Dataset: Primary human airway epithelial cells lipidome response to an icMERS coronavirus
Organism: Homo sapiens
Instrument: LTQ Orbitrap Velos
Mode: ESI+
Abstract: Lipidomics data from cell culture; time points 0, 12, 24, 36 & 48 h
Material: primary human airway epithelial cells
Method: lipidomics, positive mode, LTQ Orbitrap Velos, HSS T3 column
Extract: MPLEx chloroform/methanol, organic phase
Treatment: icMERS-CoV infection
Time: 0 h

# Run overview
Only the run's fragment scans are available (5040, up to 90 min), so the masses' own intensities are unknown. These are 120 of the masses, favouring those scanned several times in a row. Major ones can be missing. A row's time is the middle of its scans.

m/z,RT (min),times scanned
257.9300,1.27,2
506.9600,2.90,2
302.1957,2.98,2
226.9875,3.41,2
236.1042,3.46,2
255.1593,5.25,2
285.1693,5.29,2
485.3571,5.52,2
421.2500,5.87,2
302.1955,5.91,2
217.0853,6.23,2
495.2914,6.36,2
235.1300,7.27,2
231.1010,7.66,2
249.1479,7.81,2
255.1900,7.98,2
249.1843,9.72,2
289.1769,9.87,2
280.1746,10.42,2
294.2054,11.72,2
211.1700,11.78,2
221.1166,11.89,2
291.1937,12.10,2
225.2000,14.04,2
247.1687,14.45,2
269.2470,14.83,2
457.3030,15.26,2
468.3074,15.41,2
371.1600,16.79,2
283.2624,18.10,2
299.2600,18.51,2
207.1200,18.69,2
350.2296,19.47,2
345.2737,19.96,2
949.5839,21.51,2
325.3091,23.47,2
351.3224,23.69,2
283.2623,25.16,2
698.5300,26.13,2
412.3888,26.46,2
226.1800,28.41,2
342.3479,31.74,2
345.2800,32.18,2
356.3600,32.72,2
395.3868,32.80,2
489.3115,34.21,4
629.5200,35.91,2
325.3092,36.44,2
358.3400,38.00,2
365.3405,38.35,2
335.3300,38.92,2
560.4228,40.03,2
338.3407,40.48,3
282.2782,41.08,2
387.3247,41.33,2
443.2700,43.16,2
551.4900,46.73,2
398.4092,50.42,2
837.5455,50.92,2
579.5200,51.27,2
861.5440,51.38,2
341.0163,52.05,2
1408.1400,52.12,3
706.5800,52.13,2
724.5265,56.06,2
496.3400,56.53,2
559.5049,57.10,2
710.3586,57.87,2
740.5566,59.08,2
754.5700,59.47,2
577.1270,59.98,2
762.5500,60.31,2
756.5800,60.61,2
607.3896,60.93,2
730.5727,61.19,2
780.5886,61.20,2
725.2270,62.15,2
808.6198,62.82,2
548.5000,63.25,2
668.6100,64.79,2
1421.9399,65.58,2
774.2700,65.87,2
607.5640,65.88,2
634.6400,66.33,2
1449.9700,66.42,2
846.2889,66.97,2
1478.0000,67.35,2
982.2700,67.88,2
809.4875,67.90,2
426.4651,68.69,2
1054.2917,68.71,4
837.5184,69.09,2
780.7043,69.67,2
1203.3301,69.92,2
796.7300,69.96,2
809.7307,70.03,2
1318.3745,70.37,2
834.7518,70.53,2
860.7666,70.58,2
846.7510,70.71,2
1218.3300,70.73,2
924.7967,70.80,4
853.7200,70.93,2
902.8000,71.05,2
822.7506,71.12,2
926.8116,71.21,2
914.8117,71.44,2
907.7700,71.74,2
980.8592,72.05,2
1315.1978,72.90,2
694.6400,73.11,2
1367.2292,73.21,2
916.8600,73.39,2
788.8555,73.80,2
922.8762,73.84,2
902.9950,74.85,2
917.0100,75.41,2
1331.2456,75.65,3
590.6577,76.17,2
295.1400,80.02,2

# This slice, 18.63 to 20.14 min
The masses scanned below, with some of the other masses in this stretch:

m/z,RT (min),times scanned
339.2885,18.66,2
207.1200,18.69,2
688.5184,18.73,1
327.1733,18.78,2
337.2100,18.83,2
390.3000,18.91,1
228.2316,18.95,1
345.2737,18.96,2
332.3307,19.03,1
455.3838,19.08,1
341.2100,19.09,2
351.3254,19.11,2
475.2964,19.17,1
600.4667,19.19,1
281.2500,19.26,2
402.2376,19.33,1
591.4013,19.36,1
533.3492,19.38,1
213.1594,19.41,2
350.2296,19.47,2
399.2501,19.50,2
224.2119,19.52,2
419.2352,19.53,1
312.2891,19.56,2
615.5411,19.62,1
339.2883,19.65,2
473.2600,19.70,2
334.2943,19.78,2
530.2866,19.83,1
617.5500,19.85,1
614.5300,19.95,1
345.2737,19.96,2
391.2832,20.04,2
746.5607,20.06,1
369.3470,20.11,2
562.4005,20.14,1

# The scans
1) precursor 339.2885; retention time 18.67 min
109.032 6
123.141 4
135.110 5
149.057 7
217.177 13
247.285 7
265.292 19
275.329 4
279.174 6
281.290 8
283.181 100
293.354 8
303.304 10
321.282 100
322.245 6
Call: Composition C21H39O3+; not identified further. This scan alone may not settle the call. Much of the strong signal is not assigned to this ion.

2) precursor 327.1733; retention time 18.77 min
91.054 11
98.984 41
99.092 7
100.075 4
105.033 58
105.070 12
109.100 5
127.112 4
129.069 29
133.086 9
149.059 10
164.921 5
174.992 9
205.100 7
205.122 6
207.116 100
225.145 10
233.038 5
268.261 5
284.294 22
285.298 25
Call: Ion formula probably C24H23O+. Estimated probability 0.57.
Fragment ions:
207.116 C16H15+
129.069 C10H9+
127.112 C8H15O+
109.100 C8H13+
105.070 C8H9+
105.033 C7H5O+
91.054 C7H7+
Ranked candidates for C24H22O [M+H]+:
O=C(CC(CC=Cc1ccccc1)c1ccccc1)c1ccccc1 (in silico), p=0.15
not listed, p=0.85

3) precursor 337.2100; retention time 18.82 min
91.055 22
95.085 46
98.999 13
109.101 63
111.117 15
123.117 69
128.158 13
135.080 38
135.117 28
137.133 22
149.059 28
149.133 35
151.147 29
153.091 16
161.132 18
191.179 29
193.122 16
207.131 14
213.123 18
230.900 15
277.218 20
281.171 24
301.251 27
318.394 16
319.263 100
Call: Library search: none. Formula: undetermined. Low-mass fragments fit 161.132 C12H17+, 149.133 C11H17+, 137.133 C10H17+, 135.117 C10H15+, 123.117 C9H15+, 111.117 C8H15+, 109.101 C8H13+, 95.085 C7H11+, 91.055 C7H7+. Often a marker: 91.055 (benzyl or tropylium); isomers are possible.

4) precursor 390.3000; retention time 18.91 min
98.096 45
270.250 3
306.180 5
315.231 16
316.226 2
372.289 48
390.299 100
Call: C24H40NO3+; most likely C24H39NO3 as [M+H]+. No structure assigned. Estimated probability 0.93.
Fragment ions:
390.299 precursor
372.289 C24H38NO2+ (H2O lost)
316.226 C20H30NO2+ (C4H10O lost)
315.231 C21H31O2+ (C3H9NO lost)
98.096 C6H12N+

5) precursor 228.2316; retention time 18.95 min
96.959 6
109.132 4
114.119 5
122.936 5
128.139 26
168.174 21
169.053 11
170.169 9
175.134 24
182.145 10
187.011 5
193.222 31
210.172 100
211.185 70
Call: Ion formula probably C14H30NO+. Much of the strong signal is not assigned to this ion.

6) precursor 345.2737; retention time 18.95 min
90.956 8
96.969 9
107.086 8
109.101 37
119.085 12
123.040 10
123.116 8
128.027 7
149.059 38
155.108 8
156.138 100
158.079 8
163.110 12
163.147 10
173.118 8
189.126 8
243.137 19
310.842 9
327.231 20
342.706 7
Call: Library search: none. Formula: undetermined. Low-mass fragments fit 173.118 C9H17O3+, 163.147 C12H19+, 156.138 C9H18NO+, 123.116 C9H15+, 119.085 C9H11+, 109.101 C8H13+, 107.086 C8H11+.

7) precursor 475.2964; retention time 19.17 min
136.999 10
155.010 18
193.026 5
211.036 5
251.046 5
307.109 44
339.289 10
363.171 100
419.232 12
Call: C28H44O4P+; most likely C28H43O4P as [M+H]+. No structure assigned. Estimated probability 0.94. Likely class: Organic phosphoric acids and derivatives.
Fragment ions:
419.232 C24H36O4P+ (C4H8 lost)
363.171 C20H28O4P+
307.109 C16H20O4P+
251.046 C12H12O4P+
136.999 C3H6O4P+
Ranked candidates for C28H43O4P [M+H]+:
bis(2,4-ditert-butylphenyl) hydrogen phosphate, CC(C)(C)c1ccc(OP(=O)(O)Oc2ccc(C(C)(C)C)cc2C(C)(C)C)c(C(C)(C)C)c1, p=0.45
not listed, p=0.55

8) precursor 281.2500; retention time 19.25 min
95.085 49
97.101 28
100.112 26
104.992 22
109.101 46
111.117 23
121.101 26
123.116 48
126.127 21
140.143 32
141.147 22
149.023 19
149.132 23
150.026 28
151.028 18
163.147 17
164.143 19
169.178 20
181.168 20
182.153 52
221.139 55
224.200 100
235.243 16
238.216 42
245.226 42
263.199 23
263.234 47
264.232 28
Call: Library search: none. Formula: undetermined.

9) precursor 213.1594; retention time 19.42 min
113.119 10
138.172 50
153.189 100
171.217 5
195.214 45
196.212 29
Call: Composition C11H21N2O2+; not identified further. This scan alone may not settle the call. Much of the strong signal is not assigned to this ion.

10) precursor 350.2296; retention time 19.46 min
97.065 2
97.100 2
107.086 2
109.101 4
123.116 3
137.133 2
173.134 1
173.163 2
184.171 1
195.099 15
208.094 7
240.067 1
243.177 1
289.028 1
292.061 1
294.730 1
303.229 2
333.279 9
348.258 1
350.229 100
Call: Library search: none. Formula: undetermined. Low-mass fragments fit 137.133 C10H17+, 123.116 C9H15+, 109.101 C8H13+, 107.086 C8H11+, 97.100 C7H13+, 97.065 C6H9O+.

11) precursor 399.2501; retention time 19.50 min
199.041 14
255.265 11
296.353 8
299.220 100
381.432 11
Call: [M+H]+ of C18H39O7P, probably Tri(butoxyethyl)phosphate, CCCCOCCOP(=O)(OCCOCCCC)OCCOCCCC. This scan alone may not settle the call. Estimated probability 0.85.
Fragment ions:
299.220 C17H31O4+
Ranked candidates for C18H39O7P [M+H]+:
Tri(butoxyethyl)phosphate, CCCCOCCOP(=O)(OCCOCCCC)OCCOCCCC, p=0.85
not listed, p=0.15

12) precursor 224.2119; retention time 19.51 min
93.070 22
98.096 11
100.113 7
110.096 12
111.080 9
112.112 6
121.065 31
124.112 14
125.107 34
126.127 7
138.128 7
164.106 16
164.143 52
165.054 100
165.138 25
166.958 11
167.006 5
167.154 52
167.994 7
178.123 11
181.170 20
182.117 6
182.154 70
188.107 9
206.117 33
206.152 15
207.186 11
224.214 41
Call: Ion formula probably C13H26N3+. The call may need more than this one scan.

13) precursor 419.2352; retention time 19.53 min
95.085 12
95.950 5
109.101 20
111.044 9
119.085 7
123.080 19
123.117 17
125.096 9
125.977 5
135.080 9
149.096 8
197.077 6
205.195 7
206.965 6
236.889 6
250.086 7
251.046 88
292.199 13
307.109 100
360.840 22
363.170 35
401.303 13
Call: C24H36O4P+; most likely C24H35O4P as [M+H]+. No structure assigned. Estimated probability 0.89.
Fragment ions:
363.170 C20H28O4P+ (C4H8 lost)
307.109 C16H20O4P+
251.046 C12H12O4P+
205.195 C15H25+
149.096 C10H13O+
135.080 C9H11O+
125.096 C8H13O+
123.117 C9H15+
123.080 C8H11O+
119.085 C9H11+
109.101 C8H13+
95.085 C7H11+

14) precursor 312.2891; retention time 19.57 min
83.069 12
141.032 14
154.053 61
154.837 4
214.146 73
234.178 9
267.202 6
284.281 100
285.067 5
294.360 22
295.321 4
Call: Ion formula probably C19H38NO2+. Much of the strong signal is not assigned to this ion.

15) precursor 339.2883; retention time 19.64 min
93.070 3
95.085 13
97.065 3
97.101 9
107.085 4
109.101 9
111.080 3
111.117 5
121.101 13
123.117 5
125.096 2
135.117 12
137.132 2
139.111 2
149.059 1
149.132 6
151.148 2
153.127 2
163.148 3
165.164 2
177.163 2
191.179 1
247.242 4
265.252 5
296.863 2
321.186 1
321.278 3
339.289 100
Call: Composition C21H39O3+; not identified further. Estimated probability 1.00.
Fragment ions:
339.289 precursor
321.278 C21H37O2+ (H2O lost)
265.252 C18H33O+ (C3H6O2 lost)
247.242 C18H31+ (C3H8O3 lost)
191.179 C14H23+
177.163 C13H21+
165.164 C12H21+
163.148 C12H19+
153.127 C10H17O+
151.148 C11H19+
149.132 C11H17+
139.111 C9H15O+
137.132 C10H17+
135.117 C10H15+
125.096 C8H13O+
123.117 C9H15+
121.101 C9H13+
111.117 C8H15+
111.080 C7H11O+
109.101 C8H13+
107.085 C8H11+
97.101 C7H13+
97.065 C6H9O+
95.085 C7H11+
93.070 C7H9+

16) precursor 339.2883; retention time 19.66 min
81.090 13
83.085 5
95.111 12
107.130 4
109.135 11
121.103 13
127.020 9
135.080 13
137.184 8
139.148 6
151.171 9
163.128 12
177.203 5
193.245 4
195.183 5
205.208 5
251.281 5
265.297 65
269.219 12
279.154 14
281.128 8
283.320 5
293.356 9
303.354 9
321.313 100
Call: Composition C21H39O3+; not identified further. This scan alone may not settle the call. Much of the strong signal is not assigned to this ion.

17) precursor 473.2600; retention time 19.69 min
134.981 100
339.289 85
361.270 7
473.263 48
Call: Tentatively CCCCCCCCC=CCCCCCCCC(=O)OCC(O)COP(=O)(O)OC or a related isomer (C22H43O7P, [M+Na]+). Estimated probability 0.54.
Fragment ions:
473.263 precursor
361.270 C21H38NaO3+
339.289 C21H39O3+
134.981 CH5NaO4P+

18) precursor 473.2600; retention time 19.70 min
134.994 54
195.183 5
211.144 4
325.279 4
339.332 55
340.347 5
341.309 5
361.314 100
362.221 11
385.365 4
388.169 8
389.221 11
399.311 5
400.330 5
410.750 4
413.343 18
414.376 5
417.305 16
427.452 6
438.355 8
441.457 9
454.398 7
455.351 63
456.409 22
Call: Composition C22H43NaO7P+; not identified further. This scan alone may not settle the call. Much of the strong signal is not assigned to this ion.

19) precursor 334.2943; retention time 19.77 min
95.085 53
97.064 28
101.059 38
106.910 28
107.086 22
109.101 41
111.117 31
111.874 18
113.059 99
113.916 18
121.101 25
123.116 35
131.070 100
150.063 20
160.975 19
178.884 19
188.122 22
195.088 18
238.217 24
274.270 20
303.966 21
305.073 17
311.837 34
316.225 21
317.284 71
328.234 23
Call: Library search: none. Formula: undetermined. Low-mass fragments fit 131.070 C6H11O3+, 123.116 C9H15+, 121.101 C9H13+, 111.117 C8H15+, 109.101 C8H13+, 107.086 C8H11+, 95.085 C7H11+.

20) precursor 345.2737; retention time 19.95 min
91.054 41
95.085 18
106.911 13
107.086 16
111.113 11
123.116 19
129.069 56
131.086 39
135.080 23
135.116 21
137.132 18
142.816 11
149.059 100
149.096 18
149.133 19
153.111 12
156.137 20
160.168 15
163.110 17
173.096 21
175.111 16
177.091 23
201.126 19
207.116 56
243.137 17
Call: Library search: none. Formula: undetermined. Low-mass fragments fit 137.132 C10H17+, 135.116 C10H15+, 135.080 C9H11O+, 131.086 C10H11+, 129.069 C10H9+, 123.116 C9H15+, 107.086 C8H11+, 95.085 C7H11+, 91.054 C7H7+. Often a marker: 91.054 (benzyl or tropylium); isomers are possible.

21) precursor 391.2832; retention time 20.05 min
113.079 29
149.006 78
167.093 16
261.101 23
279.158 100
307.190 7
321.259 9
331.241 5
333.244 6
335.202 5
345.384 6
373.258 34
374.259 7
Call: Ion formula probably C24H39O4+. Much of the strong signal is not assigned to this ion.

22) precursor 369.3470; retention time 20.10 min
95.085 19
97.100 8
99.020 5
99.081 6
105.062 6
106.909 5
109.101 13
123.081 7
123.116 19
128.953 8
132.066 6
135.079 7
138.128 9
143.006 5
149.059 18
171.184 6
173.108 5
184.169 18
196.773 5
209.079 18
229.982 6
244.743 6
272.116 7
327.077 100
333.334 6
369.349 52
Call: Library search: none. Formula: undetermined. Low-mass fragments fit 138.128 C9H16N+, 132.066 C5H10NO3+, 123.116 C9H15+, 123.081 C8H11O+, 109.101 C8H13+, 99.081 C6H11O+, 97.100 C7H13+, 95.085 C7H11+.

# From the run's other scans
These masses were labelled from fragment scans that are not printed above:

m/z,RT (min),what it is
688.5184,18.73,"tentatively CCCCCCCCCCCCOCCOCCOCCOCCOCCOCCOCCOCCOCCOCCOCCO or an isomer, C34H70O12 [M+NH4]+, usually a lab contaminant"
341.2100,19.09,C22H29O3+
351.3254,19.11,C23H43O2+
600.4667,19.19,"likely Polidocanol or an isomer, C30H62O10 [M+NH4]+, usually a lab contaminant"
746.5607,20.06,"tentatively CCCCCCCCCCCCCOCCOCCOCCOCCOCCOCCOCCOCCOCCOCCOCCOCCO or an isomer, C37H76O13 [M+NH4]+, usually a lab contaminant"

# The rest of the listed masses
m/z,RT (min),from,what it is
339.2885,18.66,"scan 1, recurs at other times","probably C21H39O3+ (the spectrum may be mixed) (perhaps background, or a peak's tail)"
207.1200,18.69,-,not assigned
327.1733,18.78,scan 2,tentatively C24H23O+
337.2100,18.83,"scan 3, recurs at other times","not assigned (perhaps background, or a peak's tail)"
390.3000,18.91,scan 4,probably C24H39NO3 [M+H]+
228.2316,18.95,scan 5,tentatively C14H30NO+ (the spectrum may be mixed)
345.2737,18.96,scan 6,not assigned
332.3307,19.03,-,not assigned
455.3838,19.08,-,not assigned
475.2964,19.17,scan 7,probably C28H43O4P [M+H]+
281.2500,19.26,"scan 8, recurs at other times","not assigned (perhaps background, or a peak's tail)"
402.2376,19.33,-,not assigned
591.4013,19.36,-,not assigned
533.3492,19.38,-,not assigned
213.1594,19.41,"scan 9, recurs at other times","probably C11H21N2O2+ (the spectrum may be mixed) (perhaps background, or a peak's tail)"
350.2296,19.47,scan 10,not assigned
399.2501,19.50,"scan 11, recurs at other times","likely Tri(butoxyethyl)phosphate, C18H39O7P [M+H]+, usually a lab contaminant (perhaps background, or a peak's tail)"
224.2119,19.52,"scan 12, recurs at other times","tentatively C13H26N3+ (perhaps background, or a peak's tail)"
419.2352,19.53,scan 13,probably C24H35O4P [M+H]+
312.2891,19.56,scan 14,tentatively C19H38NO2+ (the spectrum may be mixed)
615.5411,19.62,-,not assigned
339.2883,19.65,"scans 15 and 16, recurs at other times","C21H39O3+ (perhaps background, or a peak's tail)"
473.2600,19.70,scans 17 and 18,"tentatively CCCCCCCCC=CCCCCCCCC(=O)OCC(O)COP(=O)(O)OC or an isomer, C22H43O7P [M+Na]+"
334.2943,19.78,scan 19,not assigned
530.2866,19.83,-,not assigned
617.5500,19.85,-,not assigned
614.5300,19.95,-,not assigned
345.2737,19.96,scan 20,not assigned
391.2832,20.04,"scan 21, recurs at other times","tentatively C24H39O4+ (the spectrum may be mixed) (perhaps background, or a peak's tail)"
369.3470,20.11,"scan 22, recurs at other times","not assigned (perhaps background, or a peak's tail)"
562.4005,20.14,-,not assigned